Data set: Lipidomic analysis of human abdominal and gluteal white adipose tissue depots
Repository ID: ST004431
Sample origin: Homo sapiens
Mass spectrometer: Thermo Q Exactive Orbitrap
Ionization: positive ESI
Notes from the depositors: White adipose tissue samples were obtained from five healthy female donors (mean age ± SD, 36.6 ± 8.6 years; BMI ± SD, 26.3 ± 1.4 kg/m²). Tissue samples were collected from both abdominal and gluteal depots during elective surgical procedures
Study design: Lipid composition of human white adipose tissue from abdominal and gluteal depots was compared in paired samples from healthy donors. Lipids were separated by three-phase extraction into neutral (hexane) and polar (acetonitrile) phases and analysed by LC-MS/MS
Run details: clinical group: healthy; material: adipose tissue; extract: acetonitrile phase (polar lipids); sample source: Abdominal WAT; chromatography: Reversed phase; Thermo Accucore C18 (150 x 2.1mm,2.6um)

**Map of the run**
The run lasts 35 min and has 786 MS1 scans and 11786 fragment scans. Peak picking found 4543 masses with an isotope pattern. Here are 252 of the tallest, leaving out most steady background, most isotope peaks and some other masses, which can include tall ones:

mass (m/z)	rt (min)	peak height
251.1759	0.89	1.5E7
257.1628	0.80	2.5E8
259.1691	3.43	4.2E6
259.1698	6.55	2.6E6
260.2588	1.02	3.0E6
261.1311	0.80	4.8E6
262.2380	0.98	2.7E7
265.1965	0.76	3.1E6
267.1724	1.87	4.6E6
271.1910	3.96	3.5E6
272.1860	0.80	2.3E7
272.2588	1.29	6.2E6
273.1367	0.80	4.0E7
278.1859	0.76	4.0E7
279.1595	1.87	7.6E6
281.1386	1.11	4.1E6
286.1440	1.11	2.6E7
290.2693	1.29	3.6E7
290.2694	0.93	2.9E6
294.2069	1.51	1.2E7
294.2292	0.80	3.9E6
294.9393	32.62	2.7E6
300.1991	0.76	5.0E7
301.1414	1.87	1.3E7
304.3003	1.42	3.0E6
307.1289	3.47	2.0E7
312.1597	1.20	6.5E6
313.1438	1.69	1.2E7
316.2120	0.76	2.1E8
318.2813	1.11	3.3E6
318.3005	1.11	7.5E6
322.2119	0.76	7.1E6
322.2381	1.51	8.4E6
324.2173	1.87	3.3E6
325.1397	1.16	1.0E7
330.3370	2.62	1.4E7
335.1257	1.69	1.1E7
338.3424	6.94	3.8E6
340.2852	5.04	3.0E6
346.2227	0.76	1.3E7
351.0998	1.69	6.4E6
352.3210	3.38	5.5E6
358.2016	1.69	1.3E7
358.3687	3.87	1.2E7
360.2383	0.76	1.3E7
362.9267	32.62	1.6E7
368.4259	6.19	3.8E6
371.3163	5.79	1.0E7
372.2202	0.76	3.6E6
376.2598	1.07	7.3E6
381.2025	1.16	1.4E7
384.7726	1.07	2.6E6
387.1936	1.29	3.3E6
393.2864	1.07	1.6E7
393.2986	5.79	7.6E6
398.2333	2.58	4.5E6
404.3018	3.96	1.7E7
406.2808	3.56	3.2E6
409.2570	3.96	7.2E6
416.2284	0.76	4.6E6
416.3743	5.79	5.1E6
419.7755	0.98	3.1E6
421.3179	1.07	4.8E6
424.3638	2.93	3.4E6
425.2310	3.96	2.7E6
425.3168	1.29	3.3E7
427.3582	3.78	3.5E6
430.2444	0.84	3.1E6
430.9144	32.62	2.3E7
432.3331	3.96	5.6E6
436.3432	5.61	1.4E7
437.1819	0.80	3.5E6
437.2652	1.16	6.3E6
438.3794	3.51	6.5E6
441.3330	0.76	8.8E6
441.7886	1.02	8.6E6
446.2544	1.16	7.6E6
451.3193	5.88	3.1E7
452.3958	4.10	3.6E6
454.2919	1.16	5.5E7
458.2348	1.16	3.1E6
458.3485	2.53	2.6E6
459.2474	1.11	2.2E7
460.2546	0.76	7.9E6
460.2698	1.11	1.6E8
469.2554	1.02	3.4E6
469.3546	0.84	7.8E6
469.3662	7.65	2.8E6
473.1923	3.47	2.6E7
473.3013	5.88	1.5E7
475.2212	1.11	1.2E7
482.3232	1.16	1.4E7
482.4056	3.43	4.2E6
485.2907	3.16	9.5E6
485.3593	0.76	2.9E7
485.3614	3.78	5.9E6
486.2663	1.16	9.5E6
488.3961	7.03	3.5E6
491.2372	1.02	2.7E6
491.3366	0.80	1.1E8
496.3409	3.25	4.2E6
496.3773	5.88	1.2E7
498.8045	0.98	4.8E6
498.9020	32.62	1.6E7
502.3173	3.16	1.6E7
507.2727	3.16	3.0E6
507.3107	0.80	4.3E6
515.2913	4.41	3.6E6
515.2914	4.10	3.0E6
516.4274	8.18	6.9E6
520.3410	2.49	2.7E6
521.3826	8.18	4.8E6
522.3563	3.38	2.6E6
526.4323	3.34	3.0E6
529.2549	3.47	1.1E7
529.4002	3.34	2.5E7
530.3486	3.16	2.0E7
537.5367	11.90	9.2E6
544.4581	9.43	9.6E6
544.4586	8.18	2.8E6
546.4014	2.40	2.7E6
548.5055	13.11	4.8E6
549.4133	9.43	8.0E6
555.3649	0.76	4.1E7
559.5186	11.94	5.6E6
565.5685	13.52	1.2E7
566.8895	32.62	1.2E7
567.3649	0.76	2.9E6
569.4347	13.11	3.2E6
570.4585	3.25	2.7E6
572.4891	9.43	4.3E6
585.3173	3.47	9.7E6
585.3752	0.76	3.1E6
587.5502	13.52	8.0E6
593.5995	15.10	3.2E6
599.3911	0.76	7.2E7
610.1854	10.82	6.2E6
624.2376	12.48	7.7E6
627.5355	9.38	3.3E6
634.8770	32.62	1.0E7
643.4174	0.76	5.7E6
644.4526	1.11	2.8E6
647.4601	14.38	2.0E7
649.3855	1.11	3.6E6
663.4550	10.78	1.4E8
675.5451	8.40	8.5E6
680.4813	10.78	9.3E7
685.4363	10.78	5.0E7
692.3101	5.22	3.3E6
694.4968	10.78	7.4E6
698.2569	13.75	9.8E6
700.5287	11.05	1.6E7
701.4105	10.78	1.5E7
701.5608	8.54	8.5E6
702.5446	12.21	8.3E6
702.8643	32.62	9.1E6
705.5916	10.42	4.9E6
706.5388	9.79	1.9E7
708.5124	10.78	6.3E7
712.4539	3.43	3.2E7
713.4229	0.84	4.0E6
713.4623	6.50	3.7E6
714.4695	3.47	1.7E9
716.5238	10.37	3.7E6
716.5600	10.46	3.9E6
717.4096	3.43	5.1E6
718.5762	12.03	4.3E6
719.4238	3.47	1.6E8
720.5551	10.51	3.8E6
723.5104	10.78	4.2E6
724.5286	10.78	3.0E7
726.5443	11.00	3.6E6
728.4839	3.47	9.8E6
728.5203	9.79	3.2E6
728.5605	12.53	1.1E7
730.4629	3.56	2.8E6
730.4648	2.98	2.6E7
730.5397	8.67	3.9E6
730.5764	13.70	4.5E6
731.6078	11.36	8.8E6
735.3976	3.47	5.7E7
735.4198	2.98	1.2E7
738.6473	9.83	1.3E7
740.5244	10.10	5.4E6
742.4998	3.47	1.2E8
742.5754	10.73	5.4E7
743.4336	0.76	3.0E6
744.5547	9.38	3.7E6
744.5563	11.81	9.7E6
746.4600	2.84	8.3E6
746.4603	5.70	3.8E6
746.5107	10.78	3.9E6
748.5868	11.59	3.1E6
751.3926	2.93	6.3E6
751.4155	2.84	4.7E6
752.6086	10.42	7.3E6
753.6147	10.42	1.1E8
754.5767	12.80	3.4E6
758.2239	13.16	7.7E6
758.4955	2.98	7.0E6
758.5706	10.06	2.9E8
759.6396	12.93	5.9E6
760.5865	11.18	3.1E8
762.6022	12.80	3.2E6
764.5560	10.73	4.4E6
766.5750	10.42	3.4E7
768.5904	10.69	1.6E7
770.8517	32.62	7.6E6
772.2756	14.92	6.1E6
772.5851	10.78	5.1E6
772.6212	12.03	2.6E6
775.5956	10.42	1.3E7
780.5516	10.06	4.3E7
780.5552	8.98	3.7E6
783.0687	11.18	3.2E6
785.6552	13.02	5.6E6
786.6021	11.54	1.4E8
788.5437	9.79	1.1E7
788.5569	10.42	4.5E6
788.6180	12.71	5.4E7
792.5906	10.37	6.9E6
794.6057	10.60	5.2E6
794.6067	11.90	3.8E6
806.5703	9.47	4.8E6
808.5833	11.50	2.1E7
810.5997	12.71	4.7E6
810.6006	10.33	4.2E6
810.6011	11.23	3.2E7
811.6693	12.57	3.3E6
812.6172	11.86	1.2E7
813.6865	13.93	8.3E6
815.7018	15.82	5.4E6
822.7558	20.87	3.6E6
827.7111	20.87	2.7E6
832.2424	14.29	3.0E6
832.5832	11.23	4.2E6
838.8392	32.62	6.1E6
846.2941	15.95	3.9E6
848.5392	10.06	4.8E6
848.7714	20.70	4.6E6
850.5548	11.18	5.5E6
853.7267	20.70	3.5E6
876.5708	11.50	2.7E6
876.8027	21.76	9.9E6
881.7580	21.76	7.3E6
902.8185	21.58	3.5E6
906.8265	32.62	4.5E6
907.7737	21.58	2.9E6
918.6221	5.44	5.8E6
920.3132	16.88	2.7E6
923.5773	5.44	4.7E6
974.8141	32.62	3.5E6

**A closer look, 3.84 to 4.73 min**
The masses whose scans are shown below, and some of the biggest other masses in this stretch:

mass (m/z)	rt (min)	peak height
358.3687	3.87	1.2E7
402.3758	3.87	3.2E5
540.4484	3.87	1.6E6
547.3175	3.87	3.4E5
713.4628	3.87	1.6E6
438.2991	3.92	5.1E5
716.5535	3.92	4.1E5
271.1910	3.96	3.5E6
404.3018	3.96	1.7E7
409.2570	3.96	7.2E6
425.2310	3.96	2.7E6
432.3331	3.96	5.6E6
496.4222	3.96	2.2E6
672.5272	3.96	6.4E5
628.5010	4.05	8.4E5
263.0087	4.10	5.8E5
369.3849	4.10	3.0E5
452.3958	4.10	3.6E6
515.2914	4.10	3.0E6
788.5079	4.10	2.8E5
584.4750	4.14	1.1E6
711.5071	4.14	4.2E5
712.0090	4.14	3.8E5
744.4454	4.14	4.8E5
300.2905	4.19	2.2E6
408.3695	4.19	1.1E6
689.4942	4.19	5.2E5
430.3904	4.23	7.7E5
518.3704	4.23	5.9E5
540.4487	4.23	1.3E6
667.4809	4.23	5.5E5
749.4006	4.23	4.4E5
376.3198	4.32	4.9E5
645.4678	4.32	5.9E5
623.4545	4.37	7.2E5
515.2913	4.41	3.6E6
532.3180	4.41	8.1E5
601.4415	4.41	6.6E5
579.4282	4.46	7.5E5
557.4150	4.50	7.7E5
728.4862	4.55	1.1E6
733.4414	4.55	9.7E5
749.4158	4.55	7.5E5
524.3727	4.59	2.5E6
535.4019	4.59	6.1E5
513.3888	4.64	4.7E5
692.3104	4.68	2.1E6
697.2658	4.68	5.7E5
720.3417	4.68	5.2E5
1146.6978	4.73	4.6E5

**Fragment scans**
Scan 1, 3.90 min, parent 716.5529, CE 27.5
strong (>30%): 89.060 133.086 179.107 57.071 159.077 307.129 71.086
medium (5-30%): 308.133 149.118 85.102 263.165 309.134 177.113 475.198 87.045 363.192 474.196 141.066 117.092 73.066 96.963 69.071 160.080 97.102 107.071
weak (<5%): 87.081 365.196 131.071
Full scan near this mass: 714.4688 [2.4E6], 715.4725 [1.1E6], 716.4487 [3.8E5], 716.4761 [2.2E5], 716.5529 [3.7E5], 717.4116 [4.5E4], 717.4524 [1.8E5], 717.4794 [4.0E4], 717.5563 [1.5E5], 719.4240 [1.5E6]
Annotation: C36H78NO12+; most likely C36H74O12 as [M+NH4]+. No structure assigned. (p = 0.74) The spectrum may be mixed.
Chance of each structure for C36H74O12 [M+NH4]+: 39% CCCCCCCCCCCCCCOCCOCCOCCOCCOCCOCCOCCOCCOCCOCCOCCO; 10% CCCCCCCCCCCCOCC(CC)OCCOCCOCCOCCOCCOCCOCCOCCOCCOCCO; 4% CCCCCCCCCCCCOCCCCOCCOCCOCCOCCOCCOCCOCCOCCOCCOCCO; 3% CCCCCCCCOCCOCCOCCOCCOCCOCCOCCOCCOCCOCCOCCOCCCCCC; 3% CCCCCCCOCCOCCOCCOCCOCCOCCOCCOCCOCCOCCOCCOCCCCCCC; 41% other
Annotated peaks: 57.071 = C4H9+; 69.071 = C5H9+; 71.086 = C5H11+; 73.066 = C4H9O+; 85.102 = C6H13+; 87.045 = C4H7O2+; 87.081 = C5H11O+; 89.060 = C4H9O2+; 97.102 = C7H13+; 107.071 = C4H11O3+; 117.092 = C6H13O2+; 131.071 = C6H11O3+; 133.086 = C6H13O3+; 149.118 = C7H17O3+; 177.113 = C8H17O4+; 179.107 = C11H15O2+; 263.165 = C16H23O3+; 309.134 = C16H21O6+; 365.196 = C20H29O6+

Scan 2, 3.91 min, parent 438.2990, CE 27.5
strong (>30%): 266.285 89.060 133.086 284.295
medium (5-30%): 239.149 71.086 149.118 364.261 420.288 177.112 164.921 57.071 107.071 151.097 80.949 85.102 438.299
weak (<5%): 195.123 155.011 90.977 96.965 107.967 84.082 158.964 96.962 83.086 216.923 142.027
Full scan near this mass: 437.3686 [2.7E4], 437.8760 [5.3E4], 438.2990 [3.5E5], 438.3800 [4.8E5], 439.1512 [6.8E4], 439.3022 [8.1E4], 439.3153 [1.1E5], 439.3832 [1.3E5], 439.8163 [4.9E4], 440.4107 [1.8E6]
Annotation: Tentative: LPE O-16:1 (C21H44NO6P, [M+H]+). Double-bond position and branching are not determined. (ether lysophosphatidylethanolamine).
Annotated peaks: 85.102 = C6H13+; 266.285 = C18H36N+; 284.295 = C18H38NO+; 438.299 = precursor

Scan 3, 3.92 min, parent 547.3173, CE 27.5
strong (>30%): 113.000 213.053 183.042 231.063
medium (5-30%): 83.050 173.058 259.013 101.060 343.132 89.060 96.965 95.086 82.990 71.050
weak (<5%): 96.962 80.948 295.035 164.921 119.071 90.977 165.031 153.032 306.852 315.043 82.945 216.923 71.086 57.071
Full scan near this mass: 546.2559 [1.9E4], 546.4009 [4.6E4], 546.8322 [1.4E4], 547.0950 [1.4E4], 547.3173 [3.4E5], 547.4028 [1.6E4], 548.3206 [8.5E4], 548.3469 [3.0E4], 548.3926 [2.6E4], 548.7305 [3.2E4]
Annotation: Ion formula probably C24H53O9P2+. (p = 0.50).
Annotated peaks: 71.050 = C4H7O+; 82.990 = H4O3P+; 83.050 = C5H7O+; 89.060 = C4H9O2+; 95.086 = C7H11+; 101.060 = C5H9O2+; 113.000 = CH6O4P+; 119.071 = C5H11O3+; 173.058 = C4H14O5P+; 183.042 = C5H12O5P+; 213.053 = C6H14O6P+; 259.013 = C6H13O7P2+; 295.035 = C6H17O9P2+

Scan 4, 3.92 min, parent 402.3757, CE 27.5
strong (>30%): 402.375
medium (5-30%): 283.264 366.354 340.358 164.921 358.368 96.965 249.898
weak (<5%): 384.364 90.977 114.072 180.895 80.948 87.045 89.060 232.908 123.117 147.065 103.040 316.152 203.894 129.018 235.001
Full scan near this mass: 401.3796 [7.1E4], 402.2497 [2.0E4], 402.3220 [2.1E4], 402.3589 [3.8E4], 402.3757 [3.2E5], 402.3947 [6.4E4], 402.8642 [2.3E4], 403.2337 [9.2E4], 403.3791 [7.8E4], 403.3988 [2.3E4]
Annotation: Precursor loses 2 H2O to 366.354. By mass alone: 123.117 C9H15+, 103.040 C4H7O3+, 89.060 C4H9O2+, 87.045 C4H7O2+.

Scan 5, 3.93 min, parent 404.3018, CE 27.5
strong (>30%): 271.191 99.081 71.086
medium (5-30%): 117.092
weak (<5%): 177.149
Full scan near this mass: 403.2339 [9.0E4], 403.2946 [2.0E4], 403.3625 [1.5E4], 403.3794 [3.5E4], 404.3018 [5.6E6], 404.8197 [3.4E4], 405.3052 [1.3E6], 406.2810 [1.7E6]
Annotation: [M+NH4]+ of C21H38O6; best candidate, uncertain: Tricaproin (C6:0), CCCCCC(=O)OCC(COC(=O)CCCCC)OC(=O)CCCCC. (p = 0.62).
Chance of each structure for C21H38O6 [M+NH4]+: 62% Tricaproin (C6:0), CCCCCC(=O)OCC(COC(=O)CCCCC)OC(=O)CCCCC; 38% other
Annotated peaks: 71.086 = C5H11+; 99.081 = C6H11O+; 117.092 = C6H13O2+; 271.191 = C15H27O4+

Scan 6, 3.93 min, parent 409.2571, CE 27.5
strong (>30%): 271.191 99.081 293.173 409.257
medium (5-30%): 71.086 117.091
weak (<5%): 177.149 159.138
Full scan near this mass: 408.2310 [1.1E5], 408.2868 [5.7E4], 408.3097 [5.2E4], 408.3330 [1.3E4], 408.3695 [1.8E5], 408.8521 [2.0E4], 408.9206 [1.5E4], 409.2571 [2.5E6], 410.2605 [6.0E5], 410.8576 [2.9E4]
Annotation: Comes out with scan 5, and together they fit one molecule, C21H38O6, as [M+NH4]+ there and [M+Na]+ here. Likely Tricaproin (C6:0), CCCCCC(=O)OCC(COC(=O)CCCCC)OC(=O)CCCCC (C21H38O6, [M+Na]+). (p = 0.71). Class: Glycerolipids.
Chance of each structure for C21H38O6 [M+Na]+: 71% Tricaproin (C6:0), CCCCCC(=O)OCC(COC(=O)CCCCC)OC(=O)CCCCC; 4% 2,3-bis(2-methylpentanoyloxy)propyl 2-methylpentanoate, CCCC(C)C(=O)OCC(COC(=O)C(C)CCC)OC(=O)C(C)CCC; 4% 2,3-bis(2-ethylbutanoyloxy)propyl 2-ethylbutanoate, CCC(CC)C(=O)OCC(COC(=O)C(CC)CC)OC(=O)C(CC)CC; 21% other
Annotated peaks: 71.086 = C5H11+ (piece *CCCCC); 99.081 = C6H11O+ (piece *C(=O)CCCCC); 117.091 = C6H13O2+ (piece *OC(=O)CCCCC); 271.191 = C15H27O4+; 293.173 = C15H26NaO4+; 409.257 = precursor

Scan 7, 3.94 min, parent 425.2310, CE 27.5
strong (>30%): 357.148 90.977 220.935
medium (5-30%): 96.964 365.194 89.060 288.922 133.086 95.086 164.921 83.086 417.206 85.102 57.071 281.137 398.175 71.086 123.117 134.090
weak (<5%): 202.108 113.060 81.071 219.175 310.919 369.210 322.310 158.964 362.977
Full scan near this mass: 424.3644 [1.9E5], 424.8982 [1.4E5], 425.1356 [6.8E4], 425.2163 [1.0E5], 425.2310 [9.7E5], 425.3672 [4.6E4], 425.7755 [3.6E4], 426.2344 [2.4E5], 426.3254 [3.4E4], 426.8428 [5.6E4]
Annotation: Comes out with scan 6, and the two masses fit one molecule, C21H38O6, as [M+Na]+ there and [M+K]+ here. So this ion is probably C21H38KO6+.

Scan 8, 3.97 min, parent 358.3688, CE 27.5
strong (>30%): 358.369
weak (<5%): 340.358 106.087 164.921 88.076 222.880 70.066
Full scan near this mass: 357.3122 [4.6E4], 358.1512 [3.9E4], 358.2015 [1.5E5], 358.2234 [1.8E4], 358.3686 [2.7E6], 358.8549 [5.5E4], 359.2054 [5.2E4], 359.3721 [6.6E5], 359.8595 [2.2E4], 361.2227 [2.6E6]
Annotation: The ion is C22H48NO2+. (p = 0.98).
Annotated peaks: 340.358 = C22H46NO+ (H2O lost); 358.369 = precursor

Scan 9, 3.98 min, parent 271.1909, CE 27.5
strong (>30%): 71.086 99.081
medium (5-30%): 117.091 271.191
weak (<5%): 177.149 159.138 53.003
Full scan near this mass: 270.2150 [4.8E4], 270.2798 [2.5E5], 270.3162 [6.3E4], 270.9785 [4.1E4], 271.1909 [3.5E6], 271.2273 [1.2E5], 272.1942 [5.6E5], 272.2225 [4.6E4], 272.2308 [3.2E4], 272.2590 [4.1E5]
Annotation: Elutes with scan 6, whose fragments include this mass, so it may be a piece broken off in the ion source. From this scan alone: The ion is C15H27O4+. (p = 0.97).
Chance of each structure: 12% 2,3-dihexanoyl-glycerol, CCCCCC(=O)OCC(CO)OC(=O)CCCCC as [M+H-H2O]+; 9% 3-hexanoyloxyprop-2-enyl hexanoate, CCCCCC(=O)OC=CCOC(=O)CCCCC as [M+H]+; 79% other
Annotated peaks: 71.086 = C5H11+; 99.081 = C6H11O+; 117.091 = C6H13O2+; 177.149 = C9H21O3+ (C6H6O lost); 271.191 = precursor

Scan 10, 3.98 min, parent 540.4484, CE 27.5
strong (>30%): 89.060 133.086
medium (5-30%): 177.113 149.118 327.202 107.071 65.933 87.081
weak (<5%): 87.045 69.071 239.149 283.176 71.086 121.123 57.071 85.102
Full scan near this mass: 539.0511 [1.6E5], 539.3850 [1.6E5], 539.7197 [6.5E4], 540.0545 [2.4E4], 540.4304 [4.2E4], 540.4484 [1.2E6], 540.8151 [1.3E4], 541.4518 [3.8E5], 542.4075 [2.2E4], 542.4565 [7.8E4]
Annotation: Tentatively CCCCCCCCCCCCCCOCCOCCOCCOCCOCCOCCOCCO or a related isomer (C28H58O8, [M+NH4]+). (p = 0.58). Class: Organooxygen compounds.
Annotated peaks: 87.045 = C4H7O2+; 87.081 = C5H11O+; 107.071 = C4H11O3+; 149.118 = C7H17O3+; 327.202 = C14H31O8+

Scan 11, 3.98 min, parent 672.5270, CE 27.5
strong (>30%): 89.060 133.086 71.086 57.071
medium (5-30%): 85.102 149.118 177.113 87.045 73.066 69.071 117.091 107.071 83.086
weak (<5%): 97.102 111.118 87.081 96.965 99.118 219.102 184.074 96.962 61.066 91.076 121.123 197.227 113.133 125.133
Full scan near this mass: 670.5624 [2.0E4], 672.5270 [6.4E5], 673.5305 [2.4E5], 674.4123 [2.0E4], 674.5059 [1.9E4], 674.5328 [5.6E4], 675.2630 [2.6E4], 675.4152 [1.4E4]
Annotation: Tentatively CCCCCCCCCCCCCCOCCOCCOCCOCCOCCOCCOCCOCCOCCOCCO or a related isomer (C34H70O11, [M+NH4]+). (p = 0.58). Class: Organooxygen compounds.
Annotated peaks: 57.071 = C4H9+; 69.071 = C5H9+; 71.086 = C5H11+; 73.066 = C4H9O+; 83.086 = C6H11+; 85.102 = C6H13+; 87.045 = C4H7O2+; 87.081 = C5H11O+; 89.060 = C4H9O2+; 97.102 = C7H13+; 99.118 = C7H15+; 107.071 = C4H11O3+; 111.118 = C8H15+; 117.091 = C6H13O2+; 133.086 = C6H13O3+; 149.118 = C7H17O3+; 177.113 = C8H17O4+

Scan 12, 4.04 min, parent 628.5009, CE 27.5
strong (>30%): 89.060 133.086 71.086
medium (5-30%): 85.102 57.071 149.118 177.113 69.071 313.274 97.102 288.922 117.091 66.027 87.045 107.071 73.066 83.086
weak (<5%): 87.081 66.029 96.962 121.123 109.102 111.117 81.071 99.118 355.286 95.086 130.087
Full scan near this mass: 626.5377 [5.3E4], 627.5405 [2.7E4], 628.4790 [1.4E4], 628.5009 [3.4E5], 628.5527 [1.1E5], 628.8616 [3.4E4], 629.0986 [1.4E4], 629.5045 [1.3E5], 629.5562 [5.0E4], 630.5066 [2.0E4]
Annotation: C32H70NO10+; most likely C32H66O10 as [M+NH4]+. No structure assigned. (p = 0.95). Class: Organooxygen compounds.
Chance of each structure for C32H66O10 [M+NH4]+: 50% CCCCCCCCCCCCCCOCCOCCOCCOCCOCCOCCOCCOCCOCCO; 50% other
Annotated peaks: 57.071 = C4H9+; 69.071 = C5H9+; 71.086 = C5H11+; 73.066 = C4H9O+; 83.086 = C6H11+; 85.102 = C6H13+; 87.045 = C4H7O2+; 87.081 = C5H11O+; 89.060 = C4H9O2+; 97.102 = C7H13+; 107.071 = C4H11O3+; 117.091 = C6H13O2+; 133.086 = C6H13O3+; 149.118 = C7H17O3+; 177.113 = C8H17O4+; 313.274 = C19H37O3+

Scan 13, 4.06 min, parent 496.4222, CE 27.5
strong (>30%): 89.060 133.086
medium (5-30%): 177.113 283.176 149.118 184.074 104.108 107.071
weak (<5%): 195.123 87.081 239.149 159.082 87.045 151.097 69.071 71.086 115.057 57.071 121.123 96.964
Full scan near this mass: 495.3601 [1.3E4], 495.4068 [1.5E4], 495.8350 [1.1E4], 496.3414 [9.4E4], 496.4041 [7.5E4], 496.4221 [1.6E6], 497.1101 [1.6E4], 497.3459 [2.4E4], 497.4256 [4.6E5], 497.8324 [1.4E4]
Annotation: C26H58NO7+; most likely C26H54O7 as [M+NH4]+. No structure assigned. (p = 0.88).
Annotated peaks: 107.071 = C4H11O3+; 149.118 = C7H17O3+; 195.123 = C8H19O5+; 283.176 = C12H27O7+

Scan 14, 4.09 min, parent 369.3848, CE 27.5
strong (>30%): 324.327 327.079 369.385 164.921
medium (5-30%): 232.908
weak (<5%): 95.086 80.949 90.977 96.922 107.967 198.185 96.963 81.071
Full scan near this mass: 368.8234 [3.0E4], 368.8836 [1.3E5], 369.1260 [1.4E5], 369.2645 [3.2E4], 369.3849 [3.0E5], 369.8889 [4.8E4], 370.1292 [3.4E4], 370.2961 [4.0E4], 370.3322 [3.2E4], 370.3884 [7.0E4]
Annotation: Tentatively Stearamidopropyl dimethylamine, CCCCCCCCCCCCCCCCCC(=O)NCCCN(C)C or a related isomer (C23H48N2O, [M+H]+).

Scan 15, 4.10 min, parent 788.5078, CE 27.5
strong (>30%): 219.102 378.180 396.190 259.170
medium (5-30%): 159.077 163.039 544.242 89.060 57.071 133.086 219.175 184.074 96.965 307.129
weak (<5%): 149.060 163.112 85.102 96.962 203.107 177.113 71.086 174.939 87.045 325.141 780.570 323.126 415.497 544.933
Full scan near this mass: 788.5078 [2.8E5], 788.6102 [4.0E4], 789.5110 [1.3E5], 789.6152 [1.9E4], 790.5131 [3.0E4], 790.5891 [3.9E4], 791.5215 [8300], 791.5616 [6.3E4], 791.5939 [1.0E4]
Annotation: By mass alone: 159.077 C6H11N2O3+, 133.086 C6H13O3+, 89.060 C4H9O2+. Commonly read as 89.060 (polyethylene glycol unit), though other structures fit.

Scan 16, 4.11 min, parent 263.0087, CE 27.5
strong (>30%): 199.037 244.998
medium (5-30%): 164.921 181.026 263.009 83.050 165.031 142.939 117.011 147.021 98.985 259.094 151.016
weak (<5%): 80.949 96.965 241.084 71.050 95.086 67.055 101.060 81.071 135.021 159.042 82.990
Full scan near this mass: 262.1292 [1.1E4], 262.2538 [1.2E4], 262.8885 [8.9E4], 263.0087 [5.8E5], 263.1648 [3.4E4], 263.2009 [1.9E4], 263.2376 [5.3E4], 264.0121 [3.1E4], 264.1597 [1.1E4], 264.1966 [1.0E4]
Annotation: Precursor loses H2O to 244.998, H3PO4 to 165.031. Formula candidates: C5H13O8P2+, score 0.88. Top candidate: [M+H]+ of C5H12O8P2. If C5H13O8P2+: fragments: 244.998 C5H11O7P2+, 181.026 C5H10O5P+, 165.031 C5H10O4P+, 151.016 C4H8O4P+, 98.985 H4O4P+, 83.050 C5H7O+.

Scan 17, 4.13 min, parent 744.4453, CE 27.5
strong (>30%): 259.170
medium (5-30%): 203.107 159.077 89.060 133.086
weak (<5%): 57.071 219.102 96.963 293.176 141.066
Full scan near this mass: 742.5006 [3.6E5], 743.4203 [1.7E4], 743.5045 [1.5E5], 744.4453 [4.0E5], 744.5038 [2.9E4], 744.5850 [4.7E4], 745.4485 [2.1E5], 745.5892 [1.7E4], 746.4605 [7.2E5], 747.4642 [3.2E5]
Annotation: By mass alone: 159.077 C6H11N2O3+, 133.086 C6H13O3+, 89.060 C4H9O2+.

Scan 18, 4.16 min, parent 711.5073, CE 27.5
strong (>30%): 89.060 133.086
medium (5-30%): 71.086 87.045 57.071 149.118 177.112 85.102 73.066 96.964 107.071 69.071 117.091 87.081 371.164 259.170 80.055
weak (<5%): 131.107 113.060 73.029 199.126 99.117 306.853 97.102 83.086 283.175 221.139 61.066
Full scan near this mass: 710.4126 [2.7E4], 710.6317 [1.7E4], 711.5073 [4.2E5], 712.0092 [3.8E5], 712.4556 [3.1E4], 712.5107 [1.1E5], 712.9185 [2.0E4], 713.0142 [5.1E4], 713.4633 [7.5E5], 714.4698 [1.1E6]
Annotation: By mass alone: 149.118 C7H17O3+, 133.086 C6H13O3+, 117.091 C6H13O2+, 107.071 C4H11O3+, 89.060 C4H9O2+, 87.081 C5H11O+, 87.045 C4H7O2+, 85.102 C6H13+, 73.066 C4H9O+. Commonly read as 133.086 (polyethylene glycol unit), 89.060 (polyethylene glycol unit), though other structures fit. Formula candidates: C40H71O10+, score 0.19.

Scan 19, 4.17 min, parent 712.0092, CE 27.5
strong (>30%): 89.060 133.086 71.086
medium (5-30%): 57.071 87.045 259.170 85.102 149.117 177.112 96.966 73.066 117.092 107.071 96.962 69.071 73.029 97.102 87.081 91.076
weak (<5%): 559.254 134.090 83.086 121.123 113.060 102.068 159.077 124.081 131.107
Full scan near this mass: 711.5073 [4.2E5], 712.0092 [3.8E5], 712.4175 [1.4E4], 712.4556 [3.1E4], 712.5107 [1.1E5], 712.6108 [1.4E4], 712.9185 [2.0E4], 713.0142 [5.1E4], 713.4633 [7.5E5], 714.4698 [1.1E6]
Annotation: By mass alone: 149.117 C7H17O3+, 133.086 C6H13O3+, 117.092 C6H13O2+, 107.071 C4H11O3+, 97.102 C7H13+, 91.076 C4H11O2+, 89.060 C4H9O2+, 87.081 C5H11O+, 87.045 C4H7O2+, 85.102 C6H13+. Commonly read as 133.086 (polyethylene glycol unit), 89.060 (polyethylene glycol unit), though other structures fit.

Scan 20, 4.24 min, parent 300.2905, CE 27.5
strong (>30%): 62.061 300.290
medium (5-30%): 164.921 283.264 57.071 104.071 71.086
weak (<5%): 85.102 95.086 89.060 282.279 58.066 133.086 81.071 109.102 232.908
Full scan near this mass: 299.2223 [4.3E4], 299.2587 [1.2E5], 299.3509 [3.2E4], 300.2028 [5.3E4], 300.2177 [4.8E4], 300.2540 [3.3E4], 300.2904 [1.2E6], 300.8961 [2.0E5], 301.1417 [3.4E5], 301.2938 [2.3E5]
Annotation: The ion is C18H38NO2+. (p = 0.99).
Annotated peaks: 57.071 = C4H9+; 62.061 = C2H8NO+; 71.086 = C5H11+; 85.102 = C6H13+; 95.086 = C7H11+; 104.071 = C4H10NO2+; 283.264 = C18H35O2+ (NH3 lost); 300.290 = precursor

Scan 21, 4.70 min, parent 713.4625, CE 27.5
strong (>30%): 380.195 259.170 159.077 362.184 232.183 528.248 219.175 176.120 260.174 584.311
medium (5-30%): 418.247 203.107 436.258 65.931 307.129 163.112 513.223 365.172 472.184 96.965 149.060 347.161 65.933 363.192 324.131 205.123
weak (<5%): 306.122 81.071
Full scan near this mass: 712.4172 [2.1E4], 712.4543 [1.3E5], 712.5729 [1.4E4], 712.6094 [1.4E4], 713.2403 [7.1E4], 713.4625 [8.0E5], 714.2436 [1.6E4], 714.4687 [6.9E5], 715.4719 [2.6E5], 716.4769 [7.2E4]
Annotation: By mass alone: 163.112 C11H15O+, 159.077 C6H11N2O3+.

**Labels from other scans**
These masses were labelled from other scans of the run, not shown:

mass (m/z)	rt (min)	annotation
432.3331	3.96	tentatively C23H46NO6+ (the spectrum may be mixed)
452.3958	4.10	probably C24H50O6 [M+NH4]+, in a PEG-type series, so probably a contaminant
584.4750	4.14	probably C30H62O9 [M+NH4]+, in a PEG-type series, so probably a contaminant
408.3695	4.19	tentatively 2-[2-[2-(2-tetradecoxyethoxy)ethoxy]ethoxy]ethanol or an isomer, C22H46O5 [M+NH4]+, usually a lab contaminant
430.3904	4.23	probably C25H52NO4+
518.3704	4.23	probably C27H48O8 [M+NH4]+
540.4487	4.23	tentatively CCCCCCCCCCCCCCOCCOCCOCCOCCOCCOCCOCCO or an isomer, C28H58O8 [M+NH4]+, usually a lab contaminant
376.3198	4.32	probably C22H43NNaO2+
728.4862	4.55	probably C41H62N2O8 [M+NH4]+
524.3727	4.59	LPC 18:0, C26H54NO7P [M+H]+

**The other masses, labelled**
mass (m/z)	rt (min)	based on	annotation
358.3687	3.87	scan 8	C22H48NO2+
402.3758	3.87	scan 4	no label
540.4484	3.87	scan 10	tentatively CCCCCCCCCCCCCCOCCOCCOCCOCCOCCOCCOCCO or an isomer, C28H58O8 [M+NH4]+, usually a lab contaminant
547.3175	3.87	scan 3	tentatively C24H53O9P2+
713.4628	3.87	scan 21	no label
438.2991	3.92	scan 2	tentatively LPE O-16:1 or an isomer, C21H44NO6P [M+H]+
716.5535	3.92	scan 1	probably C36H74O12 [M+NH4]+ (the spectrum may be mixed), in a PEG-type series, so probably a contaminant
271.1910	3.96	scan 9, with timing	C15H27O4+, probably an in-source fragment of the molecule that gives 409.2570 (likely Tricaproin (C6:0)), often an added standard
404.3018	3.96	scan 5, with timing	probably [M+NH4]+ of the molecule that gives 409.2570 (likely Tricaproin (C6:0)), often an added standard
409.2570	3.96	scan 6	likely Tricaproin (C6:0), C21H38O6 [M+Na]+, often an added standard
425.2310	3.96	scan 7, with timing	probably [M+K]+ of the molecule that gives 409.2570 (likely Tricaproin (C6:0)), often an added standard
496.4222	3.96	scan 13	probably C26H54O7 [M+NH4]+, in a PEG-type series, so probably a contaminant
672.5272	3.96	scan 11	tentatively CCCCCCCCCCCCCCOCCOCCOCCOCCOCCOCCOCCOCCOCCOCCO or an isomer, C34H70O11 [M+NH4]+, usually a lab contaminant
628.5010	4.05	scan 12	probably C32H66O10 [M+NH4]+, in a PEG-type series, so probably a contaminant
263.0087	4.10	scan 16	no label
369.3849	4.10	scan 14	tentatively Stearamidopropyl dimethylamine or an isomer, C23H48N2O [M+H]+, usually a lab contaminant
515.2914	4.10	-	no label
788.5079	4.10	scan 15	no label
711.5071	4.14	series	probably a PEG-type polymer or detergent, one of a series 44.026 Da apart in neutral mass
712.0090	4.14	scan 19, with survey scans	probably an isotope peak of 711.5071
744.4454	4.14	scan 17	no label
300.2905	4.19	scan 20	C18H38NO2+
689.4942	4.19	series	probably a PEG-type polymer or detergent, one of a series 44.026 Da apart in neutral mass
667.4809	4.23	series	probably a PEG-type polymer or detergent, one of a series 44.026 Da apart in neutral mass
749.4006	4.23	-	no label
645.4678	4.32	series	probably a PEG-type polymer or detergent, one of a series 44.026 Da apart in neutral mass
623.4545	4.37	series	probably a PEG-type polymer or detergent, one of a series 44.026 Da apart in neutral mass
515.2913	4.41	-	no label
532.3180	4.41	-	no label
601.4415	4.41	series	probably a PEG-type polymer or detergent, one of a series 44.026 Da apart in neutral mass
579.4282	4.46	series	probably a PEG-type polymer or detergent, one of a series 44.026 Da apart in neutral mass
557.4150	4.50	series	probably a PEG-type polymer or detergent, one of a series 44.026 Da apart in neutral mass
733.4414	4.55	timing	probably [M+Na]+ of the molecule that gives 728.4862 (C41H62N2O8)
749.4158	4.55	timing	probably [M+K]+ of the molecule that gives 728.4862 (C41H62N2O8)
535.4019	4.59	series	probably a PEG-type polymer or detergent, one of a series 44.026 Da apart in neutral mass
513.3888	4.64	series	probably a PEG-type polymer or detergent, one of a series 44.026 Da apart in neutral mass
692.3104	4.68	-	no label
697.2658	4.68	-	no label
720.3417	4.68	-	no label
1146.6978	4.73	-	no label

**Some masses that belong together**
- At 3.96 min, 4 masses probably come from one molecule, likely Tricaproin (C6:0) (C21H38O6), often an added standard: 409.2570 [M+Na]+, 404.3018 [M+NH4]+, 425.2310 [M+K]+ and 271.1910 fragment.
- At 4.55 min, 3 masses probably come from one molecule, C41H62N2O8: 728.4862 [M+NH4]+, 733.4414 [M+Na]+ and 749.4158 [M+K]+.